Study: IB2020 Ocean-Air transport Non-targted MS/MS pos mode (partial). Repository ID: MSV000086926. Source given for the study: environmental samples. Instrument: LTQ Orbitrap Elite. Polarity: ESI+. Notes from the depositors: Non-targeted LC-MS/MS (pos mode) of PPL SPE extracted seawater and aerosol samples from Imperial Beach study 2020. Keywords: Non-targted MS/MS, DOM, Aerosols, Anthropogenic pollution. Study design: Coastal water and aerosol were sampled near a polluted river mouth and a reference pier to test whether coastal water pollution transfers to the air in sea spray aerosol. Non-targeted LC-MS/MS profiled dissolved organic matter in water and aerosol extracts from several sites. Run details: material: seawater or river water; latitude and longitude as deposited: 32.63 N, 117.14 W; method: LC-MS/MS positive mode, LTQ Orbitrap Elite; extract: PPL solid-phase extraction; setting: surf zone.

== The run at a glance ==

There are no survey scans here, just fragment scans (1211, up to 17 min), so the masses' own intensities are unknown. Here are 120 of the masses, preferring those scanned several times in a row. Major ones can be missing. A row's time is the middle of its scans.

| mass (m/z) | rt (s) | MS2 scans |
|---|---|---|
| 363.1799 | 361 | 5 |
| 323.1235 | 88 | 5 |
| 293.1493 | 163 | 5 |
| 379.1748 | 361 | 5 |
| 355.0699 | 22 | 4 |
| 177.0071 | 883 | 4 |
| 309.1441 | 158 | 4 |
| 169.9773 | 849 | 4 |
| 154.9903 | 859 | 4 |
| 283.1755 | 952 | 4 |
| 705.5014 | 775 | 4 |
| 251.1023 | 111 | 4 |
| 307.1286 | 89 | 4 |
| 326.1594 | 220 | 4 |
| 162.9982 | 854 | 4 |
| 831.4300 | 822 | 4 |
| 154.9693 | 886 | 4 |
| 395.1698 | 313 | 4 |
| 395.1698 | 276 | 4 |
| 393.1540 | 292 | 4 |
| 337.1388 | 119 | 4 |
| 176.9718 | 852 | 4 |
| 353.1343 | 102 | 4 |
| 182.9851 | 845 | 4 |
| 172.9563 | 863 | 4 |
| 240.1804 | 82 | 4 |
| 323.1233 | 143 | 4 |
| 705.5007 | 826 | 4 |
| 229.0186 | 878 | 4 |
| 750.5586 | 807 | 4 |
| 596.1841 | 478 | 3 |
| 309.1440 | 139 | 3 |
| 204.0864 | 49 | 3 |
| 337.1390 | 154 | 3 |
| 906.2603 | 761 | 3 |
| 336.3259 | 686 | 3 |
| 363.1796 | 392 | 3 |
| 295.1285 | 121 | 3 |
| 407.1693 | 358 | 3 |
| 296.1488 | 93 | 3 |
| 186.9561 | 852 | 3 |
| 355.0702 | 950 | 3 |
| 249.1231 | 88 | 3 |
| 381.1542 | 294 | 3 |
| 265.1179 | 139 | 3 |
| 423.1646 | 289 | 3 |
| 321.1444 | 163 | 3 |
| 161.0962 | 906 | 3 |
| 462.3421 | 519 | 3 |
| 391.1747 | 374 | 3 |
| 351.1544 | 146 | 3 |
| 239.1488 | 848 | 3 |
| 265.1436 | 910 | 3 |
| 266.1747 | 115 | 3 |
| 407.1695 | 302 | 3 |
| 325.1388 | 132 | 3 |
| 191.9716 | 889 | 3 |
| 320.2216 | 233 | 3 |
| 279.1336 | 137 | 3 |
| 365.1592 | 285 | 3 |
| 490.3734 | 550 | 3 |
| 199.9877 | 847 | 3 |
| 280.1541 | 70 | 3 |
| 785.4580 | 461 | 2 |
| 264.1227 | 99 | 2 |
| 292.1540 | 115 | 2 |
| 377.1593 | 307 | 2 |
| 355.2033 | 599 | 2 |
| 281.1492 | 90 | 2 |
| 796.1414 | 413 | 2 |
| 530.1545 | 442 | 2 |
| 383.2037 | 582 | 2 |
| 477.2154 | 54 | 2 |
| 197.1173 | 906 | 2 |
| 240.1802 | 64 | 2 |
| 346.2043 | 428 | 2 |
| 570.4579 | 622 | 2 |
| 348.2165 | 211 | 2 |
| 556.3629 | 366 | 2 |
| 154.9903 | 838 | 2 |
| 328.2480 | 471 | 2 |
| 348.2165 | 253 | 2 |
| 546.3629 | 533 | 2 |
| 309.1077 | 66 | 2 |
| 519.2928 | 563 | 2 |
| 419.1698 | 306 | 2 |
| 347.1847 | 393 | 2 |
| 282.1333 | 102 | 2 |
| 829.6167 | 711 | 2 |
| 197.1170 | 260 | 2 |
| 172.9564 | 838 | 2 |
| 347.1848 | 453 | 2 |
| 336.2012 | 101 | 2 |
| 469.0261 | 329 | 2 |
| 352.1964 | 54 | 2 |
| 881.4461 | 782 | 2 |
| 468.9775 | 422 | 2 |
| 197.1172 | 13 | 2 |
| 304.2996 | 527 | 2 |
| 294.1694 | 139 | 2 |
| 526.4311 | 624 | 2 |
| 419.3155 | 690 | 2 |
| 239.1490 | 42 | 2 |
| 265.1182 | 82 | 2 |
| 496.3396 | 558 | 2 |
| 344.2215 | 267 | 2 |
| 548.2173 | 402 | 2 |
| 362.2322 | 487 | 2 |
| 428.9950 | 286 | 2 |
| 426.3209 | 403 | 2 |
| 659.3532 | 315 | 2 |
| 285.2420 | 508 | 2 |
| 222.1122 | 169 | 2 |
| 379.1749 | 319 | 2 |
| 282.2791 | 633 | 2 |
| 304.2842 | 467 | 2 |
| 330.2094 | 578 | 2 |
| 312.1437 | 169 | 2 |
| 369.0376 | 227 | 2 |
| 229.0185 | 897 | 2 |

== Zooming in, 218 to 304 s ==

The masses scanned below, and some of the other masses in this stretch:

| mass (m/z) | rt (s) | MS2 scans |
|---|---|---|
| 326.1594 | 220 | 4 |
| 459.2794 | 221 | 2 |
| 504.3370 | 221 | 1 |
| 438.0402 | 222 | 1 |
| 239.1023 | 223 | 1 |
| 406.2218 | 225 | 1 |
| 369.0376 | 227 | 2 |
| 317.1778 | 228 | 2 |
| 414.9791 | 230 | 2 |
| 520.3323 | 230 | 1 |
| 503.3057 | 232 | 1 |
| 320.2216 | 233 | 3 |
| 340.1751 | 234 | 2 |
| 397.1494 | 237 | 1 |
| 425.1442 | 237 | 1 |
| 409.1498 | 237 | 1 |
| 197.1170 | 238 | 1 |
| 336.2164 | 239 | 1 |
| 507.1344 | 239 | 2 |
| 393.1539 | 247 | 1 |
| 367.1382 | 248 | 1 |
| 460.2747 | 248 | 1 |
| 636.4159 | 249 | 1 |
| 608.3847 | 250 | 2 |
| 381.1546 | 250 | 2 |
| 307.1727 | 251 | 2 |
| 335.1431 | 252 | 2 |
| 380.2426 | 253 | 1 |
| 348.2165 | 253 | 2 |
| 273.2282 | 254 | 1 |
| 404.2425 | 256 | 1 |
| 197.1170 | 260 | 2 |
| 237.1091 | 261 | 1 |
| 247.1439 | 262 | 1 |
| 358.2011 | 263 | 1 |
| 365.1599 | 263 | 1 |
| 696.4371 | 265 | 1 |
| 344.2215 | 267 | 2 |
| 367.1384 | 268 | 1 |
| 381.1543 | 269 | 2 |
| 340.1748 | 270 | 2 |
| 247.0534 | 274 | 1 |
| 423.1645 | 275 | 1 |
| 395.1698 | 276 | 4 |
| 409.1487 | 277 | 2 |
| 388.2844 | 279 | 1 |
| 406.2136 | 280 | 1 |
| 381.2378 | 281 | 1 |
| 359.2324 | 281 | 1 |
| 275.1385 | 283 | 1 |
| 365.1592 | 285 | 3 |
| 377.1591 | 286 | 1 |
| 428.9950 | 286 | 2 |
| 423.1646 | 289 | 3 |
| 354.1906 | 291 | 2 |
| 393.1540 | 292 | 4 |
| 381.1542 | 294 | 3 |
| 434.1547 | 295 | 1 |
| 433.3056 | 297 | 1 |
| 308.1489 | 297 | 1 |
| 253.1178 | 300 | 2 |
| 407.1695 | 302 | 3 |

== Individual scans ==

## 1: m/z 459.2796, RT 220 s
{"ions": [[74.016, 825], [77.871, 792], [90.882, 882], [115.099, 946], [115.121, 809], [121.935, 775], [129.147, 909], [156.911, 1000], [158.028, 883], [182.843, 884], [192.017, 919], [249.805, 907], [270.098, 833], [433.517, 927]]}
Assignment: Ion formula probably C20H43O11+. This scan alone may not settle the call.

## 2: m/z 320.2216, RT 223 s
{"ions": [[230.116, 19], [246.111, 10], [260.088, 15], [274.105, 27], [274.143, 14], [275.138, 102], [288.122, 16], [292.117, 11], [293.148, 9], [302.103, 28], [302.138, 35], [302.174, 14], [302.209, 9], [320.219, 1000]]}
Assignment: Ion formula probably C19H30NO3+.

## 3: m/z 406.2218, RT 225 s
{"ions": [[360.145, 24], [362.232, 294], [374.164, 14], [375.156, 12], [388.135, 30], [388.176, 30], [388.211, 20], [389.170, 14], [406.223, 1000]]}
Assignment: Ion formula probably C22H32NO6+. Estimated probability 0.72.
Peak formulas, by exact mass:
362.232 C21H32NO4+ (loss of CO2)
388.211 C22H30NO5+ (loss of H2O)
406.223 C22H32NO6+ precursor

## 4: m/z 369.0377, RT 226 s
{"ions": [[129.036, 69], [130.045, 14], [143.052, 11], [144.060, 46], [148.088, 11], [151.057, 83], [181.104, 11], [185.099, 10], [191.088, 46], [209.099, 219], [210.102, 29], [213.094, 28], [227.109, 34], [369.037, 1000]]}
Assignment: Ranked ion formulas (unconfirmed): C16H18O4PS2+ 0.38; C17H18ClO3S2+ 0.10. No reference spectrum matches.

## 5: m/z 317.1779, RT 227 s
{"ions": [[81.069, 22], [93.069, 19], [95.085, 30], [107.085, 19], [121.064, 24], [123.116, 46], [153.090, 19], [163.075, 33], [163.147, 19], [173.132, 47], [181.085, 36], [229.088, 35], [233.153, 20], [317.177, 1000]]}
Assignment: Ion formula probably C16H29O4S+. This ion alone may not settle the call. Estimated probability 0.67.
Peak formulas, by exact mass:
81.069 C6H9+
93.069 C7H9+
95.085 C7H11+
107.085 C8H11+
121.064 C8H9O+
123.116 C9H15+
153.090 C9H13O2+
163.075 C10H11O2+
163.147 C12H19+
173.132 C13H17+
181.085 C10H13O3+
229.088 C11H17O3S+ (loss of C5H12O)
233.153 C15H21O2+
317.177 C16H29O4S+ precursor

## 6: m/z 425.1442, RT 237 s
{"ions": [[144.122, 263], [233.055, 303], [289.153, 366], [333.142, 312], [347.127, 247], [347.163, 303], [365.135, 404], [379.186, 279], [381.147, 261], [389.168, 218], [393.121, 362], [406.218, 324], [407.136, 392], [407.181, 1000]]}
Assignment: Ion formula probably C20H25O10+. The call may need more than this one scan.

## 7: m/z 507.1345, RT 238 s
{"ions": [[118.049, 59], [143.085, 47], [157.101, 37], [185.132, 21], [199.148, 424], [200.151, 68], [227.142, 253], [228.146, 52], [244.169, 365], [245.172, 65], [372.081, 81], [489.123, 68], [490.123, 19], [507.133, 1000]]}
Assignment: Precursor loses H2O to 489.123. By mass alone: 157.101 C12H13+, 143.085 C11H11+, 118.049 C4H8NO3+. No confident formula. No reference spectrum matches.

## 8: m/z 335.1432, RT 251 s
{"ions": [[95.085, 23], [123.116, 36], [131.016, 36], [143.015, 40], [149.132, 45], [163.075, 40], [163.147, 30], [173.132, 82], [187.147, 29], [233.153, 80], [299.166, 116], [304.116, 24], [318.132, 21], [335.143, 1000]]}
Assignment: Precursor loses HCl to 299.166. By mass alone: 173.132 C13H17+, 163.147 C12H19+, 149.132 C11H17+, 123.116 C9H15+, 95.085 C7H11+. No confident formula. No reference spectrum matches.

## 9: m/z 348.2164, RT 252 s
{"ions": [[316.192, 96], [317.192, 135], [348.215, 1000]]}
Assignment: Ion formula probably C20H30NO4+. This scan alone may not settle the call.

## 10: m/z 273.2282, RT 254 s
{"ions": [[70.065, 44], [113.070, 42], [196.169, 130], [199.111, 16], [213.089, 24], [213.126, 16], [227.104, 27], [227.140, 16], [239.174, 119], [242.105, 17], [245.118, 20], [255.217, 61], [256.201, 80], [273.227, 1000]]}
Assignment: Composition C13H29N4O2+; not identified further. Estimated probability 0.97.
Peak formulas, by exact mass:
70.065 C4H8N+
113.070 C5H9N2O+
196.169 C12H22NO+ (loss of CH7N3O)
255.217 C13H27N4O+ (loss of H2O)
256.201 C13H26N3O2+ (loss of NH3)
273.227 C13H29N4O2+ precursor
Chance of each structure for C13H28N4O2 [M+H]+:
CCCCCCCNC(CCCNC(=N)N)C(=O)O (0.33)
CCCCCC(C)NC(CCCNC(=N)N)C(=O)O (0.11)
none of these (0.56)

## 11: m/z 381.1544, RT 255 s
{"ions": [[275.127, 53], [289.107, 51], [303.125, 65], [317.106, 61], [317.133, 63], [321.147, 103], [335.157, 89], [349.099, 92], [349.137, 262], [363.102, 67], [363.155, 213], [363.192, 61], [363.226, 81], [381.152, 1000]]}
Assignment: Composition C19H25O8+; not identified further. This scan alone may not settle the call.

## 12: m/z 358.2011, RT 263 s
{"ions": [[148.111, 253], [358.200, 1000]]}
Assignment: Composition C21H28NO4+; not identified further. Estimated probability 0.99.
Peak formulas, by exact mass:
148.111 C10H14N+
358.200 C21H28NO4+ precursor

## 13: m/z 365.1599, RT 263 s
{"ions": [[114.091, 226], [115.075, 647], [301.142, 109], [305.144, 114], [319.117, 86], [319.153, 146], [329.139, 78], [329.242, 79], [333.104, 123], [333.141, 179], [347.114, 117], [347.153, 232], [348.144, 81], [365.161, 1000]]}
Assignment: Precursor loses CH2O2 to 319.153, C2H6O to 319.117, CH2O2 + H2O to 301.142. By mass alone: 115.075 C6H11O2+, 114.091 C6H12NO+. No confident formula. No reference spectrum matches.

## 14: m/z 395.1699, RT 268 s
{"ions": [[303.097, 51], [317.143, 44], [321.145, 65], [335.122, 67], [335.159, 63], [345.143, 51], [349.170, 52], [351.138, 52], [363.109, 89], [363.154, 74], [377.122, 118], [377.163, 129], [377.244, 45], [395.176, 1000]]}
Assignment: Composition C20H27O8+; not identified further. This scan alone may not settle the call.

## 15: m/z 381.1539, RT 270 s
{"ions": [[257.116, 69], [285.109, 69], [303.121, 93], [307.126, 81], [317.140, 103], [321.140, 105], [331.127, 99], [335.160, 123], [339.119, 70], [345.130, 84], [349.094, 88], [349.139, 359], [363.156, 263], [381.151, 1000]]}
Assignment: Composition C19H25O8+; not identified further. This scan alone may not settle the call.

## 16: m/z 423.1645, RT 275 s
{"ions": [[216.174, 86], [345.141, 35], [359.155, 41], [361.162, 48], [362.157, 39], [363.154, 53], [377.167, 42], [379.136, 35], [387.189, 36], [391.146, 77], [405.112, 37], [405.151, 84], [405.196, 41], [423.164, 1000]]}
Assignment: Ion formula probably C21H27O9+.

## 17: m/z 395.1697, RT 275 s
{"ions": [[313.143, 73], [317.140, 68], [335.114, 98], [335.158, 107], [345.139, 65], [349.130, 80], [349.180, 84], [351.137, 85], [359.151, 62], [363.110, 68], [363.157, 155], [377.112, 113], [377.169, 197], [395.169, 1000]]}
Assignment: Ion C20H27O8+, likely [M+H]+ of C20H26O8; structure open.

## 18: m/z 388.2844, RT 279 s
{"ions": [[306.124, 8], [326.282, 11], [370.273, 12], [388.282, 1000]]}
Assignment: Composition C24H38NO3+; not identified further. Estimated probability 0.99.
Peak formulas, by exact mass:
326.282 C23H36N+ (loss of CH2O3)
370.273 C24H36NO2+ (loss of H2O)
388.282 C24H38NO3+ precursor

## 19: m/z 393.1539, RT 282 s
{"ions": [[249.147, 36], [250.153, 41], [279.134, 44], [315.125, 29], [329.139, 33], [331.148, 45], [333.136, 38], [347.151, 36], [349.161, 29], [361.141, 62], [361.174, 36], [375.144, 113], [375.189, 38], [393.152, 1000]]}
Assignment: Ion formula probably C20H25O8+.

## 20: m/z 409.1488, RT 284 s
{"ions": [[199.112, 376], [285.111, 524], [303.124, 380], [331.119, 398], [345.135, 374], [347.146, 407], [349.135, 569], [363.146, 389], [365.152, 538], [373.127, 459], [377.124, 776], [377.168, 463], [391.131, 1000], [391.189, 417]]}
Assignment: Precursor loses 2 H2O to 373.127. No confident formula. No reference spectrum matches.

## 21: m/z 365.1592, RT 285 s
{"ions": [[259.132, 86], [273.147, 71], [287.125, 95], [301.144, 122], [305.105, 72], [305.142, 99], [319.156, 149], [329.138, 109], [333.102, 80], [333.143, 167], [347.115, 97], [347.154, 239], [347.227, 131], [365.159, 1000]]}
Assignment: Ion C19H25O7+, likely [M+H]+ of C19H24O7; structure open.

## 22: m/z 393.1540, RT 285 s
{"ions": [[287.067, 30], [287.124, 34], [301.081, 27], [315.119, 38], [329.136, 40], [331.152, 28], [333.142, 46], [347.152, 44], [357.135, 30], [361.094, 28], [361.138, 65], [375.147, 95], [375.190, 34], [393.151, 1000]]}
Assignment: Composition C20H25O8+; not identified further. This scan alone may not settle the call.

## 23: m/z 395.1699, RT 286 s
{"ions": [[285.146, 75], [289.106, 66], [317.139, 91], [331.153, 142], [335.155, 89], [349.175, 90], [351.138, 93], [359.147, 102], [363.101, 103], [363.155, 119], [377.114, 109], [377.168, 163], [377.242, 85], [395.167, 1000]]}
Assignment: Ion C20H27O8+, likely [M+H]+ of C20H26O8; structure open.

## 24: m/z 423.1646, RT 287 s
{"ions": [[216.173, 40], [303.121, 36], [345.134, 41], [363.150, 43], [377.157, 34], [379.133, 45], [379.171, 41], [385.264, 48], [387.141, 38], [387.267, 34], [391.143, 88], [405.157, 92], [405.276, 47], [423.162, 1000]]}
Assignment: Ion formula probably C21H27O9+.

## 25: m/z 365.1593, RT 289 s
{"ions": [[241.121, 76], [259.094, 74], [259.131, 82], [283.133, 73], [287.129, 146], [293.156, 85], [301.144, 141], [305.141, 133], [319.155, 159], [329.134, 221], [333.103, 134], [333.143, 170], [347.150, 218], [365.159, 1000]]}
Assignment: Composition C19H25O7+; not identified further. This scan alone may not settle the call.

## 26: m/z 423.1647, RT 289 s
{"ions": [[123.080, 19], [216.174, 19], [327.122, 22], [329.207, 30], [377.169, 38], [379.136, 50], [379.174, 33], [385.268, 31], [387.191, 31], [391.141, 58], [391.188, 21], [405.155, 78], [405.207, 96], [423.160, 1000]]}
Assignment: Precursor loses CO2 to 379.174. By mass alone: 123.080 C8H11O+. No confident formula. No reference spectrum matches.

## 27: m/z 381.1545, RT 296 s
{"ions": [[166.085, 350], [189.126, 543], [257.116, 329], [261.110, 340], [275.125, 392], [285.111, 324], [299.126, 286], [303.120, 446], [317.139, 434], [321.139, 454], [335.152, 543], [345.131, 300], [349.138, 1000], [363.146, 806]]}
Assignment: Precursor loses 2 H2O to 345.131. No confident formula. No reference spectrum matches.

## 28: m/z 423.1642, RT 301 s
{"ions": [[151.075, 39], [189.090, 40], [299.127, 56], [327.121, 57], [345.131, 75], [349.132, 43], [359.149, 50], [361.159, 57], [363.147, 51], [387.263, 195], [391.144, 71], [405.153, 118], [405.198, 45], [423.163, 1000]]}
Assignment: Ion C21H27O9+, likely [M+H]+ of C21H26O9; structure open.

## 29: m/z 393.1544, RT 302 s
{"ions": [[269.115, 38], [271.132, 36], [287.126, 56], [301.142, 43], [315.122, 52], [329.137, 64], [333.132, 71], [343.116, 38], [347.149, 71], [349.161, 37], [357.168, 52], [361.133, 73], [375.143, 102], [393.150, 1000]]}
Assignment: Precursor loses H2O to 375.143, C2H4O2 to 333.132, CH2O2 + H2O to 329.137. No confident formula. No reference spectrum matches.

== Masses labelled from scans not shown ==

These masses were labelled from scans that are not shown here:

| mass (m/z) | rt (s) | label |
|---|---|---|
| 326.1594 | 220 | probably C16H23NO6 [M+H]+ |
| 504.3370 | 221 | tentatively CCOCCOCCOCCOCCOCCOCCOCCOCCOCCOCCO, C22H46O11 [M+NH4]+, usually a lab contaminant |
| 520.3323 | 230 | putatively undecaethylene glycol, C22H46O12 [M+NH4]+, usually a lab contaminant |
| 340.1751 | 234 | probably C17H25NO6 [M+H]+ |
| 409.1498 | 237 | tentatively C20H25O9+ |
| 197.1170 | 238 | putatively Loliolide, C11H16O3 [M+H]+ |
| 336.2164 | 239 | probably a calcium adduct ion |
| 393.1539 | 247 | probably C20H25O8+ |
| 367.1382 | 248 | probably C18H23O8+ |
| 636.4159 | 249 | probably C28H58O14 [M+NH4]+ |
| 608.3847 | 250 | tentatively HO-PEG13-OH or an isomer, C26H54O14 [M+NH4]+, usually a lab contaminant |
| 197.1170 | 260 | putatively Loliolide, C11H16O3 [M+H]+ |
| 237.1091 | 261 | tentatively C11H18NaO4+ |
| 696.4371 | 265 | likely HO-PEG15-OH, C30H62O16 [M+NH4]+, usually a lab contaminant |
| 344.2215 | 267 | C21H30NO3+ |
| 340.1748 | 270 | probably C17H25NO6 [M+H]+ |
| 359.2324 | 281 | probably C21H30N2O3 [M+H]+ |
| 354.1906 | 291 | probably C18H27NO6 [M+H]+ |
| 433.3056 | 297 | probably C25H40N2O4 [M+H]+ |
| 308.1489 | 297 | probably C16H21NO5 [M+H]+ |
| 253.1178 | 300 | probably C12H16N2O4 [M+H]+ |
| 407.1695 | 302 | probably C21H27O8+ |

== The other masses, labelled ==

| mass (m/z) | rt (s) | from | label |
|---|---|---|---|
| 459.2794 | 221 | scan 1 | tentatively C20H43O11+ |
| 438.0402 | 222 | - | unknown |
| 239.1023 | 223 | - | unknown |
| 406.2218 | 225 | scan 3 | tentatively C22H32NO6+ |
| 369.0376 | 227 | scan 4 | unknown |
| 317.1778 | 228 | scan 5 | tentatively C16H29O4S+ |
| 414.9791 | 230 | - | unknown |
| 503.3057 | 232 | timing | probably [M+H]+ of the molecule that gives 520.3323 (putatively undecaethylene glycol), usually a lab contaminant |
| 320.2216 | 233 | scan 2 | tentatively C19H30NO3+ |
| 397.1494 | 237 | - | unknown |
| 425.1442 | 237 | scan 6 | tentatively C20H25O10+ |
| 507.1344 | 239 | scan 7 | unknown |
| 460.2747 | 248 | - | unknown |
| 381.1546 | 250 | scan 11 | probably C19H25O8+ |
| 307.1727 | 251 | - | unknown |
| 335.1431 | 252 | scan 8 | unknown |
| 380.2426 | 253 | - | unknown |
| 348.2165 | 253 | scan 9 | tentatively C20H30NO4+ |
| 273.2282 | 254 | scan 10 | C13H29N4O2+ |
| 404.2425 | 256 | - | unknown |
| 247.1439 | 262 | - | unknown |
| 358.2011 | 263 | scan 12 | C21H28NO4+ |
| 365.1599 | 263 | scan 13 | unknown |
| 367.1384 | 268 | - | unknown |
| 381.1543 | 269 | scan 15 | probably C19H25O8+ |
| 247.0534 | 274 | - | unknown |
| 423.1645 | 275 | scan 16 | tentatively C21H27O9+ |
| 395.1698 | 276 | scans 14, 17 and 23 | probably C20H26O8 [M+H]+ |
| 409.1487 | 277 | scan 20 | unknown |
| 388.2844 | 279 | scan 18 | C24H38NO3+ |
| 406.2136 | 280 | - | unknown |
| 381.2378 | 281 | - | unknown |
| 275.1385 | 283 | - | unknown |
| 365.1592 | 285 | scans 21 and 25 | probably C19H24O7 [M+H]+ |
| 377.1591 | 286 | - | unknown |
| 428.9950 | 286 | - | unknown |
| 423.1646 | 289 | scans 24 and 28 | probably C21H26O9 [M+H]+ |
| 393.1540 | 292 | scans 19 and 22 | tentatively C20H25O8+ |
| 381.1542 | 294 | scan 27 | unknown |
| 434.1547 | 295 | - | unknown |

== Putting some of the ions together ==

- At 230 s, 2 masses probably come from one molecule, putatively undecaethylene glycol (C22H46O12), usually a lab contaminant: 520.3323 [M+NH4]+ and 503.3057 [M+H]+.